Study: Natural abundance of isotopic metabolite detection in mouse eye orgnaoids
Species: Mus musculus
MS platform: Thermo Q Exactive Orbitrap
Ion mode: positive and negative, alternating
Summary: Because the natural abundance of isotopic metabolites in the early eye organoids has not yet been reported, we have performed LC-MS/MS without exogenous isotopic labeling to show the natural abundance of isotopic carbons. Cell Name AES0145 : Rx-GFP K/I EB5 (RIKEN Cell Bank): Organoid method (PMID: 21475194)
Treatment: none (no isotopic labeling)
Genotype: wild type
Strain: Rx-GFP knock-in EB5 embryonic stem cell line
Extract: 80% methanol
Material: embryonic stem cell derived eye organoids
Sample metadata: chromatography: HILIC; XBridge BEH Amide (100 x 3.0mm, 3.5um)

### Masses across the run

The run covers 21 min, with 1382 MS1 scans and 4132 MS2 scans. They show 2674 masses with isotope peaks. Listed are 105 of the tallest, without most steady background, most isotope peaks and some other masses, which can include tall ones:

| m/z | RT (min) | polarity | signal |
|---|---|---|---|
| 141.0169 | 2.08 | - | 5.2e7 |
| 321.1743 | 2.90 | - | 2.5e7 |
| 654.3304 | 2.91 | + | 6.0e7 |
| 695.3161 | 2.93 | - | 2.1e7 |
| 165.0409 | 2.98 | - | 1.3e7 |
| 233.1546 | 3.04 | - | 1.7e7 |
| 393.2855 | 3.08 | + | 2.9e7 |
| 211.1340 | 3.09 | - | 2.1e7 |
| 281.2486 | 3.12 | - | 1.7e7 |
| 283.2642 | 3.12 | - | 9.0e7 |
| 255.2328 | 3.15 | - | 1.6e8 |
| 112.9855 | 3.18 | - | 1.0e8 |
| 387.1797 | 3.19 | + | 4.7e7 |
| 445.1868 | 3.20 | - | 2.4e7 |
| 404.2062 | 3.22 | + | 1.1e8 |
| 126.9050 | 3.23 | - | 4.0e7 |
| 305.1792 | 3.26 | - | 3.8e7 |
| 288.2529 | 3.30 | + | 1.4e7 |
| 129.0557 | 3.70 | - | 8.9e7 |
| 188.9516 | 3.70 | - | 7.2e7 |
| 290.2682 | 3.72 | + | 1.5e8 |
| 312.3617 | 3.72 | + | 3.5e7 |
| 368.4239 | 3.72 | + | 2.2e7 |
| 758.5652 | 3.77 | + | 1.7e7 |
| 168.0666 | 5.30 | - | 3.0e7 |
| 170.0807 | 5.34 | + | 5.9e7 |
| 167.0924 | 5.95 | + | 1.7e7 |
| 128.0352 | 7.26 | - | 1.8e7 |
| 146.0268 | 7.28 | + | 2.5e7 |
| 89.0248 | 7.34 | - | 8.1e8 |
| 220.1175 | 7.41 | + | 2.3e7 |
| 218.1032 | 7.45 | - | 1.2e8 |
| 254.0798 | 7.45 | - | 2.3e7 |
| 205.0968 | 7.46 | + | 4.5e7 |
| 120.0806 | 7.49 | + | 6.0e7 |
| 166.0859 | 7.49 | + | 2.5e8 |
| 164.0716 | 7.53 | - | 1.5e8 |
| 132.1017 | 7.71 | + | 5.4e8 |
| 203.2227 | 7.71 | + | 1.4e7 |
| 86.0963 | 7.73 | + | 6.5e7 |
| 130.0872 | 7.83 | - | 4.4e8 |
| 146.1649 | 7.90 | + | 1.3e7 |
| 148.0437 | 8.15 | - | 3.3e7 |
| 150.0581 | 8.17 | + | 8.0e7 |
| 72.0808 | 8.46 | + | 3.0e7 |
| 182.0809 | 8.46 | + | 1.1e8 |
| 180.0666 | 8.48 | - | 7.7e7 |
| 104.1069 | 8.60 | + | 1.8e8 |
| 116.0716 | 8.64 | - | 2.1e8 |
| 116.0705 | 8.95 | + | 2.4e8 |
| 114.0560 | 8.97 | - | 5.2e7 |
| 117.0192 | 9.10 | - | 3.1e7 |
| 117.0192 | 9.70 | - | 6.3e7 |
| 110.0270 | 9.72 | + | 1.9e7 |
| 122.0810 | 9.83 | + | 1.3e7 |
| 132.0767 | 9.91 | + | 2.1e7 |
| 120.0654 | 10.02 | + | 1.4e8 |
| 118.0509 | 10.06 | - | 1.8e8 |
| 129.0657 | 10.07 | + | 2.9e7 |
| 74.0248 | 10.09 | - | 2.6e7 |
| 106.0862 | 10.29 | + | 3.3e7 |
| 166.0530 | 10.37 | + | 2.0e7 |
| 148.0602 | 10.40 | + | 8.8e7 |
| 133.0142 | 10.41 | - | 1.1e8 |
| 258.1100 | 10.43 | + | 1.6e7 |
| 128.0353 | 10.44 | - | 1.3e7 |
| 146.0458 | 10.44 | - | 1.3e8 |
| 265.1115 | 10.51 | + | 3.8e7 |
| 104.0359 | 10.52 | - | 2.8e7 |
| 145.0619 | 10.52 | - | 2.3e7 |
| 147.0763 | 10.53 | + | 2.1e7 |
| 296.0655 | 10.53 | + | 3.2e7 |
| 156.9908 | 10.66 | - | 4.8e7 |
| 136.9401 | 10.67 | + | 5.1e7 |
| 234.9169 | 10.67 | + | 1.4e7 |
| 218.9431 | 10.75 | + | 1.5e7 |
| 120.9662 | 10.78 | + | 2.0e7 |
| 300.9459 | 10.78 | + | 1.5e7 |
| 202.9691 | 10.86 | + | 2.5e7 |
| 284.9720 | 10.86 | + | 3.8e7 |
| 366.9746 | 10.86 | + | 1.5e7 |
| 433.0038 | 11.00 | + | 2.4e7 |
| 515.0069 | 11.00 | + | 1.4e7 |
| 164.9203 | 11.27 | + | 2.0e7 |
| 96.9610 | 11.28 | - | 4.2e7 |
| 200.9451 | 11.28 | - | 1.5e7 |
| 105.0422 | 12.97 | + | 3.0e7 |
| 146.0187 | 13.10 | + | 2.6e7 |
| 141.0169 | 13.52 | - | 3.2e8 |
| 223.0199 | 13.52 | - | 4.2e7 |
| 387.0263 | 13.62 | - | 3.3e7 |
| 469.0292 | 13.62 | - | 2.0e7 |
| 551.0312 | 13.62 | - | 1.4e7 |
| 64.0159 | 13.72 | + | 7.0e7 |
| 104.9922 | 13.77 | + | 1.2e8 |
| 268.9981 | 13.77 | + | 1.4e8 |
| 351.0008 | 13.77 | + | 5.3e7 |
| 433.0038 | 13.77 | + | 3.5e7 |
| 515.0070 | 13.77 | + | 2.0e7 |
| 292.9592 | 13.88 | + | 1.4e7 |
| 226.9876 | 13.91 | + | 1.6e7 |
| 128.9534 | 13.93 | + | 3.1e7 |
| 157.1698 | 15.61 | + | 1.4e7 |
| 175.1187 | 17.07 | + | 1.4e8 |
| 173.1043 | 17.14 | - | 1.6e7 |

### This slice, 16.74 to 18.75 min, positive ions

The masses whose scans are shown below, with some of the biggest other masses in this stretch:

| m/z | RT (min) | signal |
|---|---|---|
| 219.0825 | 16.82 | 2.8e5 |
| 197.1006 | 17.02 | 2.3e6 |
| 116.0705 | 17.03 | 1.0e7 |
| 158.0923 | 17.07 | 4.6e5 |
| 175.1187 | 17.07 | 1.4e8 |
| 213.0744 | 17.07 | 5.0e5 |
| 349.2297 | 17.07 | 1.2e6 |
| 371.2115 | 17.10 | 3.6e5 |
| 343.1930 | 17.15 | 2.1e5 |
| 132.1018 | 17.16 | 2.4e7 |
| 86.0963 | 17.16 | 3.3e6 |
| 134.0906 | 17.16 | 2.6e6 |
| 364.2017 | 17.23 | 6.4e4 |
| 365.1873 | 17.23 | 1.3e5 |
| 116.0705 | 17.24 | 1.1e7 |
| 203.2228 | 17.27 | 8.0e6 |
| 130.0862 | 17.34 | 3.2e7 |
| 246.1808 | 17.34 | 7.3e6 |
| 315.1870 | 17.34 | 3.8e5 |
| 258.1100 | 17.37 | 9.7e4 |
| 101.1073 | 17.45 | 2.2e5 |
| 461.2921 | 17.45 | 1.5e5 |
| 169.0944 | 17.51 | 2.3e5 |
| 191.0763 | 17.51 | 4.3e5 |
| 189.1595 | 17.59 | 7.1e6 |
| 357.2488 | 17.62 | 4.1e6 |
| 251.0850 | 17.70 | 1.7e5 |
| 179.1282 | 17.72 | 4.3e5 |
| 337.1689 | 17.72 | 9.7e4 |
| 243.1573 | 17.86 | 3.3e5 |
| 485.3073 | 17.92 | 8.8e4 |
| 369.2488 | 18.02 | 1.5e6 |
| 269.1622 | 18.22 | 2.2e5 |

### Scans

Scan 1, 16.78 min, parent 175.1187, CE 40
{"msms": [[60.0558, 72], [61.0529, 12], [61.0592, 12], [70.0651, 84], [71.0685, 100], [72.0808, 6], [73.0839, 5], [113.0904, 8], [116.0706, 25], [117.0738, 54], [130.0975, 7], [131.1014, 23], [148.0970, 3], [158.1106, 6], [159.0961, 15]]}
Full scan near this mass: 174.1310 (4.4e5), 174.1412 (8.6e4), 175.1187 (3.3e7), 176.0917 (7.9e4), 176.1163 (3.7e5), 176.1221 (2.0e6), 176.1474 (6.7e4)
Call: Ion formula C6H15N4O2+; adduct and structure open. Some main peaks are unassigned, so the spectrum may be mixed.

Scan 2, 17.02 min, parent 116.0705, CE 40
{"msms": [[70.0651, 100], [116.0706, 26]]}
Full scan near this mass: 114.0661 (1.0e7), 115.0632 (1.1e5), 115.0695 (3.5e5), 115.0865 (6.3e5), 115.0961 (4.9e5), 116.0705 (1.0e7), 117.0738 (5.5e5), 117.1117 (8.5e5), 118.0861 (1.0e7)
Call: Ion formula C5H10NO2+; adduct and structure open. May be an in-source fragment.
Peak assignments: 70.0651 C4H8N+ | 116.0706 C5H10NO2+ (precursor)

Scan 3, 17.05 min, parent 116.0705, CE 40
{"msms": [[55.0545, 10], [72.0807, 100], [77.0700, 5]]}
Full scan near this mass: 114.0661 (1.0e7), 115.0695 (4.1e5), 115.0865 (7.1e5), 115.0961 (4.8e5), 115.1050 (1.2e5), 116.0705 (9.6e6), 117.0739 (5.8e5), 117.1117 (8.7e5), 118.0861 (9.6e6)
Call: Ion formula C5H10NO2+; adduct and structure open. May be an in-source fragment.
Peak assignments: 55.0545 C4H7+ | 72.0807 C4H10N+

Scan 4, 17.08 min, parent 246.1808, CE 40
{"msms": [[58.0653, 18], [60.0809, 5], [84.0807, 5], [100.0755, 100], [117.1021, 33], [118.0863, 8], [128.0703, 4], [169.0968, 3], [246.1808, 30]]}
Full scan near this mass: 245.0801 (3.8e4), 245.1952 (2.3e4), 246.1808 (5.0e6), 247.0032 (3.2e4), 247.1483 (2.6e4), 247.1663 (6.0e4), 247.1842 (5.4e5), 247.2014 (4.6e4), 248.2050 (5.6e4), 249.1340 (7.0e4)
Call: Likely formula C11H24N3O3 ([M]+, ion C11H24N3O3+). Likely class: Carboxylic acids and derivatives.
Peak assignments: 58.0653 C3H8N+ | 60.0809 C3H10N+ | 84.0807 C5H10N+ | 100.0755 C5H10NO+ | 117.1021 C5H13N2O+ | 118.0863 C5H12NO2+ | 246.1808 C11H24N3O3+ (precursor)
Structure candidates for C11H24N3O3 [M]+, most likely first: C[N+](C)(C)CC(=O)NCCCCC(N)C(=O)O: 0.22 | C[N+](C)(C)CC(=O)NC(CCCCN)C(=O)O (in silico): 0.12 | something else: 0.66

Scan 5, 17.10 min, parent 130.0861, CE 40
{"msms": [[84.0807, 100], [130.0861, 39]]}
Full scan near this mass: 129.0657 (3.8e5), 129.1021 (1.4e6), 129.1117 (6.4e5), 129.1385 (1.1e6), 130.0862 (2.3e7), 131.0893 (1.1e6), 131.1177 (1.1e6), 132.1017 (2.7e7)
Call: Likely formula C6H11NO2 ([M+H]+, ion C6H12NO2+). Likely class: Carboxylic acids and derivatives.
Peak assignments: 84.0807 C5H10N+ | 130.0861 C6H12NO2+ (precursor)
Structure candidates for C6H11NO2 [M+H]+, most likely first: Pipecolic acid, O=C(O)C1CCCCN1: 0.30 | something else: 0.70

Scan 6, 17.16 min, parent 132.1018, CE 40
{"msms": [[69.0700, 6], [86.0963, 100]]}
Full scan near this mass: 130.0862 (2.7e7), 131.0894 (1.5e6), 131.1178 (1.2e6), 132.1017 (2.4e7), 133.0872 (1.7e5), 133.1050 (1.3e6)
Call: Likely formula C6H13NO2 ([M+H]+, ion C6H14NO2+). Likely class: Carboxylic acids and derivatives.
Peak assignments: 69.0700 C5H9+ | 86.0963 C5H12N+
Structure candidates for C6H13NO2 [M+H]+, most likely first: Isoleucine, CCC(C)C(N)C(=O)O: 0.23 | Leucine, CC(C)CC(N)C(=O)O: 0.12 | Norleucine, CCCCC(N)C(=O)O: 0.04 | something else: 0.61

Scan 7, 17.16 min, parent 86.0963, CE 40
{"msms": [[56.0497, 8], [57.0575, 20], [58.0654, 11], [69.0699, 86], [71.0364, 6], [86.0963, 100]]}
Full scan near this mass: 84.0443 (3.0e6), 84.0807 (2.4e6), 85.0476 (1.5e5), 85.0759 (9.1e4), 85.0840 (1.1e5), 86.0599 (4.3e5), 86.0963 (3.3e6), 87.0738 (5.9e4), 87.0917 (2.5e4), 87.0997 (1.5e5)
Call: Ion formula C5H12N+; adduct and structure open.
Peak assignments: 56.0497 C3H6N+ | 58.0654 C3H8N+ | 69.0699 C5H9+ | 86.0963 C5H12N+ (precursor)

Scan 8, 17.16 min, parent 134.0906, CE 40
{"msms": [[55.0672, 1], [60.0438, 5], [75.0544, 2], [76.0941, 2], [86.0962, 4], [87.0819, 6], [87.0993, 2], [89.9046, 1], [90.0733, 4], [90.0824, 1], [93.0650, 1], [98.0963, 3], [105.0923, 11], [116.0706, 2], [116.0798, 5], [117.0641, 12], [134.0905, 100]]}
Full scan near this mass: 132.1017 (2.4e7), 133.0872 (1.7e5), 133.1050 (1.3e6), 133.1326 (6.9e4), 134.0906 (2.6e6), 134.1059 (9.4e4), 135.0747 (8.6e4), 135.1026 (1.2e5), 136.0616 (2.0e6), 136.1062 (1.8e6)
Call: Neutral losses: NH3 to 117.0641, H2O to 116.0798. No confident formula. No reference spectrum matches.

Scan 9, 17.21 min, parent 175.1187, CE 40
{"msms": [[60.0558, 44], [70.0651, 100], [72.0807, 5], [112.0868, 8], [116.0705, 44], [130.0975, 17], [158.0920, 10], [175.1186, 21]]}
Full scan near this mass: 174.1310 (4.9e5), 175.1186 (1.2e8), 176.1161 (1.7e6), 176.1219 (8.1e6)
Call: Neutral formula C6H14N4O2 ([M+H]+); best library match Arginine, SMILES N=C(N)NCCCC(N)C(=O)O. (Organic acids and derivatives > Carboxylic acids and derivatives).
Peak assignments: 70.0651 C4H8N+ | 72.0807 C4H10N+ | 112.0868 C5H10N3+ | 116.0705 C5H10NO2+ (*CCCC(N)C(=O)O) | 130.0975 C5H12N3O+ | 158.0920 C6H12N3O2+ | 175.1186 C6H15N4O2+ (precursor)

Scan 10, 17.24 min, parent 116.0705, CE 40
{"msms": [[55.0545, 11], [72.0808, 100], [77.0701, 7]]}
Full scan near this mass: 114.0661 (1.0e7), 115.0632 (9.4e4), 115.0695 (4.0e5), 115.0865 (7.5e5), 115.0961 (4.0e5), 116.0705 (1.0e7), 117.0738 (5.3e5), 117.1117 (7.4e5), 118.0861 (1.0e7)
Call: Ion formula C5H10NO2+; adduct and structure open. May be an in-source fragment.
Peak assignments: 55.0545 C4H7+ | 72.0808 C4H10N+

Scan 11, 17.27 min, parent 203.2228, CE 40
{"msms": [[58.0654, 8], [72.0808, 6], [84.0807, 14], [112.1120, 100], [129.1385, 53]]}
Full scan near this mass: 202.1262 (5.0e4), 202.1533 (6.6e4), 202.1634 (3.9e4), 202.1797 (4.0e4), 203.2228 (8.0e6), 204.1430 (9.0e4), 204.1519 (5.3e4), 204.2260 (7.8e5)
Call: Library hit: Spermine; C10H26N4; [M+H]+; NCCCNCCCCNCCCN. (Organonitrogen compounds).
Peak assignments: 58.0654 C3H8N+ | 72.0808 C4H10N+ | 84.0807 C5H10N+ | 129.1385 C7H17N2+ (*CCCCNCCCN)

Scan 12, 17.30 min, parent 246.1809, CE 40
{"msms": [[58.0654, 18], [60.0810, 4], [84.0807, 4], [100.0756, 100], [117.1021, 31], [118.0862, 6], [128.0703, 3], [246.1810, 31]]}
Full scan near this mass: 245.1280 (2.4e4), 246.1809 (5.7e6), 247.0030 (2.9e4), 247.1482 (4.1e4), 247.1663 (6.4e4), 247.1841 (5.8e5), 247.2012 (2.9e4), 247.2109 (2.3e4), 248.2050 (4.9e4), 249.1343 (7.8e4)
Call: Likely formula C11H24N3O3 ([M]+, ion C11H24N3O3+). Likely class: Carboxylic acids and derivatives.
Peak assignments: 58.0654 C3H8N+ | 60.0810 C3H10N+ | 100.0756 C5H10NO+ | 117.1021 C5H13N2O+ | 118.0862 C5H12NO2+ | 246.1810 C11H24N3O3+ (precursor)
Structure candidates for C11H24N3O3 [M]+, most likely first: C[N+](C)(C)CC(=O)NCCCCC(N)C(=O)O: 0.22 | C[N+](C)(C)CC(=O)NC(CCCCN)C(=O)O (in silico): 0.12 | something else: 0.66

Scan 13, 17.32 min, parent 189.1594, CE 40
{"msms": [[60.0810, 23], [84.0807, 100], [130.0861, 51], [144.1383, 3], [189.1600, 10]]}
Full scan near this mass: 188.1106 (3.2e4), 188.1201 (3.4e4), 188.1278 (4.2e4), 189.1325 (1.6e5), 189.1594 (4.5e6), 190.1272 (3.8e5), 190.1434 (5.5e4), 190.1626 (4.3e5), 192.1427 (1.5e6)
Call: Ion formula C9H21N2O2+; adduct and structure open. Likely class: Carboxylic acids and derivatives.
Peak assignments: 60.0810 C3H10N+ | 84.0807 C5H10N+ | 130.0861 C6H12NO2+ | 189.1600 C9H21N2O2+ (precursor)

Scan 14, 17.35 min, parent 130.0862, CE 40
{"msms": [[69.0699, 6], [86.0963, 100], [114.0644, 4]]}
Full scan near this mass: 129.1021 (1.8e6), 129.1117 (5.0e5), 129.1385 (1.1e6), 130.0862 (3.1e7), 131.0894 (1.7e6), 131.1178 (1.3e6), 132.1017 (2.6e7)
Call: Ion formula C6H12NO2+; adduct and structure open. May be an in-source fragment.
Peak assignments: 69.0699 C5H9+ | 86.0963 C5H12N+

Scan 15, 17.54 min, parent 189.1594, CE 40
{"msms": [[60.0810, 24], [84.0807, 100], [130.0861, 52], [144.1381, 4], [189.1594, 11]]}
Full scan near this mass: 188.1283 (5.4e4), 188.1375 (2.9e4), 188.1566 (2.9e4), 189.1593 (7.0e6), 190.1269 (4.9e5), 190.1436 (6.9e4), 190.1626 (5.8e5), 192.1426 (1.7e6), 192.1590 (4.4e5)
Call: Ion formula C9H21N2O2+; adduct and structure open. Likely class: Carboxylic acids and derivatives.
Peak assignments: 60.0810 C3H10N+ | 84.0807 C5H10N+ | 130.0861 C6H12NO2+ | 189.1594 C9H21N2O2+ (precursor)

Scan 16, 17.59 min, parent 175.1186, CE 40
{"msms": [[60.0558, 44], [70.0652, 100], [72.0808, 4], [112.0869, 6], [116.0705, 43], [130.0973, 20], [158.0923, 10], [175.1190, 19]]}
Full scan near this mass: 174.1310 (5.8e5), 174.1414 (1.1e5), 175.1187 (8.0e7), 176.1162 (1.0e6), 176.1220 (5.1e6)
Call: Level 2: Arginine | C6H14N4O2 | [M+H]+ | C(=N)(N)NCCCC(N)C(=O)O.
Peak assignments: 70.0652 C4H8N+ | 72.0808 C4H10N+ | 112.0869 C5H10N3+ | 116.0705 C5H10NO2+ (*CCCC(N)C(=O)O) | 130.0973 C5H12N3O+ | 158.0923 C6H12N3O2+ | 175.1190 C6H15N4O2+ (precursor)

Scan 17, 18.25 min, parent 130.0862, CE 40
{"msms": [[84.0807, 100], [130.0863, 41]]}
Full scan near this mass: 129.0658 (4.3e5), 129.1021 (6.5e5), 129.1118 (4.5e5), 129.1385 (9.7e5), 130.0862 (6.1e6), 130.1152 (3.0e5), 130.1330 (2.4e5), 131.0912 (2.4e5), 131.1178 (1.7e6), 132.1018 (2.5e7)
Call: Likely formula C6H11NO2 ([M+H]+, ion C6H12NO2+). Likely class: Carboxylic acids and derivatives.
Peak assignments: 84.0807 C5H10N+ | 130.0863 C6H12NO2+ (precursor)

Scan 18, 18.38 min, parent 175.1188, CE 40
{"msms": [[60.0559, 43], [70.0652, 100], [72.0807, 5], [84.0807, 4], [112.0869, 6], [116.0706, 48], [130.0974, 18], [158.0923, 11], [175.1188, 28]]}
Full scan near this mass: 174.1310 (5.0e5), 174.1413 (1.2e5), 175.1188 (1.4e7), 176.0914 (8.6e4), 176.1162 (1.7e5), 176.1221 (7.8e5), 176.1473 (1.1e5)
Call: [M+H]+ of Arginine (C6H14N4O2); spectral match. N=C(N)NCCCC(N)C(=O)O. (Organic acids and derivatives > Carboxylic acids and derivatives).
Peak assignments: 70.0652 C4H8N+ | 72.0807 C4H10N+ | 112.0869 C5H10N3+ | 116.0706 C5H10NO2+ (*CCCC(N)C(=O)O) | 130.0974 C5H12N3O+ | 158.0923 C6H12N3O2+ | 175.1188 C6H15N4O2+ (precursor)

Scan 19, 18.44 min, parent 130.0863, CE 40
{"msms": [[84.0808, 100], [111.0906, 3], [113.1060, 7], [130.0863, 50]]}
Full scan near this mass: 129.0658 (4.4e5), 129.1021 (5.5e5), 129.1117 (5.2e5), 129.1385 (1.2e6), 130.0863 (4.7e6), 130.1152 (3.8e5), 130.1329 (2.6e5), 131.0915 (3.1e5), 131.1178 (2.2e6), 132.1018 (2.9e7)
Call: Likely formula C6H11NO2 ([M+H]+, ion C6H12NO2+).
Peak assignments: 84.0808 C5H10N+ | 130.0863 C6H12NO2+ (precursor)
Structure candidates for C6H11NO2 [M+H]+, most likely first: Pipecolic acid, O=C(O)C1CCCCN1: 0.40 | something else: 0.60

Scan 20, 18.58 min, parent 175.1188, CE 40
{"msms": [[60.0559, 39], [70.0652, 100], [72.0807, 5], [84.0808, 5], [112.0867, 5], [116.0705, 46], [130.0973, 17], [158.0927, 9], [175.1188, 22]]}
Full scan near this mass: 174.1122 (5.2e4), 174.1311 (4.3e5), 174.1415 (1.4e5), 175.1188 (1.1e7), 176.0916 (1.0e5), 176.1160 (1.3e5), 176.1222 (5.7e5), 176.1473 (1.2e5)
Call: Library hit: Arginine; C6H14N4O2; [M+H]+; N=C(N)NCCCC(N)C(=O)O.
Peak assignments: 70.0652 C4H8N+ | 72.0807 C4H10N+ | 112.0867 C5H10N3+ | 116.0705 C5H10NO2+ (*CCCC(N)C(=O)O) | 130.0973 C5H12N3O+ | 158.0927 C6H12N3O2+ | 175.1188 C6H15N4O2+ (precursor)

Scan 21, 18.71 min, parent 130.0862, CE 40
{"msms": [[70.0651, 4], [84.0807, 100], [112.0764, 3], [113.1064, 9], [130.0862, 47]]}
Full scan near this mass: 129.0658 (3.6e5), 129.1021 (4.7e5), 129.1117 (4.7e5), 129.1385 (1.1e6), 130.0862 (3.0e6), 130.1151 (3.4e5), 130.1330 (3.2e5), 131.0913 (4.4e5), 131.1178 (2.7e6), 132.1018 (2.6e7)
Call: Likely formula C6H11NO2 ([M+H]+, ion C6H12NO2+). Likely class: Carboxylic acids and derivatives.
Peak assignments: 70.0651 C4H8N+ | 84.0807 C5H10N+ | 130.0862 C6H12NO2+ (precursor)
Structure candidates for C6H11NO2 [M+H]+, most likely first: Pipecolic acid, O=C(O)C1CCCCN1: 0.40 | something else: 0.60

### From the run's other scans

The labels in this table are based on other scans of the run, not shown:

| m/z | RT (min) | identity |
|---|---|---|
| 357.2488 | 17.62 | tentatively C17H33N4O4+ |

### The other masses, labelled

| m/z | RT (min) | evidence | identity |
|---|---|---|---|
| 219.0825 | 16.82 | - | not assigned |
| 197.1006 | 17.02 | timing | probably [M+Na]+ of the molecule that gives 175.1187 (putatively Arginine) |
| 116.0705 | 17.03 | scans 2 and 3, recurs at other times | probably C5H10NO2+ (perhaps background, or a peak's tail) |
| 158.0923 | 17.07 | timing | probably [M+H-NH3]+ of the molecule that gives 175.1187 (putatively Arginine) |
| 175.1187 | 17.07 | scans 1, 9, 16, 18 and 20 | putatively Arginine, C6H14N4O2 [M+H]+ |
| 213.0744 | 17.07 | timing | probably [M+K]+ of the molecule that gives 175.1187 (putatively Arginine) |
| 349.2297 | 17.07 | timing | probably [2M+H]+ of the molecule that gives 175.1187 (putatively Arginine) |
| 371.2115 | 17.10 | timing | probably [2M+Na]+ of the molecule that gives 175.1187 (putatively Arginine) |
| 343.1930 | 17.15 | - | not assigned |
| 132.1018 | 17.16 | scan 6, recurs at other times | probably C6H13NO2 [M+H]+ (perhaps background, or a peak's tail) |
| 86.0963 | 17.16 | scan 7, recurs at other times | C5H12N+ (perhaps background, or a peak's tail) |
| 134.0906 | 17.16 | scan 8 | not assigned |
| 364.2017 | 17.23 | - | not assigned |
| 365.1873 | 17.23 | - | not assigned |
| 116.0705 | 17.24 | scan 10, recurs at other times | C5H10NO2+ (perhaps background, or a peak's tail) |
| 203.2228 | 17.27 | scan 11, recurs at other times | putatively Spermine, C10H26N4 [M+H]+ (perhaps background, or a peak's tail) |
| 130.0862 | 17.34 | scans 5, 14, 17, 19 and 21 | probably C6H11NO2 [M+H]+ |
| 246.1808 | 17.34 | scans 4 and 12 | probably C11H24N3O3 [M]+ |
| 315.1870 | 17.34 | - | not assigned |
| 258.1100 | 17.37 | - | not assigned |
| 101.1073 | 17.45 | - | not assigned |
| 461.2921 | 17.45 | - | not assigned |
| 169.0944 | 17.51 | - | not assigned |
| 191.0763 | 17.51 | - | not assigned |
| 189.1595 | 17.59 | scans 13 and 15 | C9H21N2O2+ |
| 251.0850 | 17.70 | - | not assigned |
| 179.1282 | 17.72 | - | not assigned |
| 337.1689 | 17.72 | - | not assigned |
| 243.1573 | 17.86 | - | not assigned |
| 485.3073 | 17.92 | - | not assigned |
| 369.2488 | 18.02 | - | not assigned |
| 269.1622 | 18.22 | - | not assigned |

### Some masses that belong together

- At 17.07 min, 6 masses probably come from one molecule, putatively Arginine (C6H14N4O2): 175.1187 [M+H]+, 197.1006 [M+Na]+, 213.0744 [M+K]+, 349.2297 [2M+H]+, 371.2115 [2M+Na]+ and 158.0923 [M+H-NH3]+.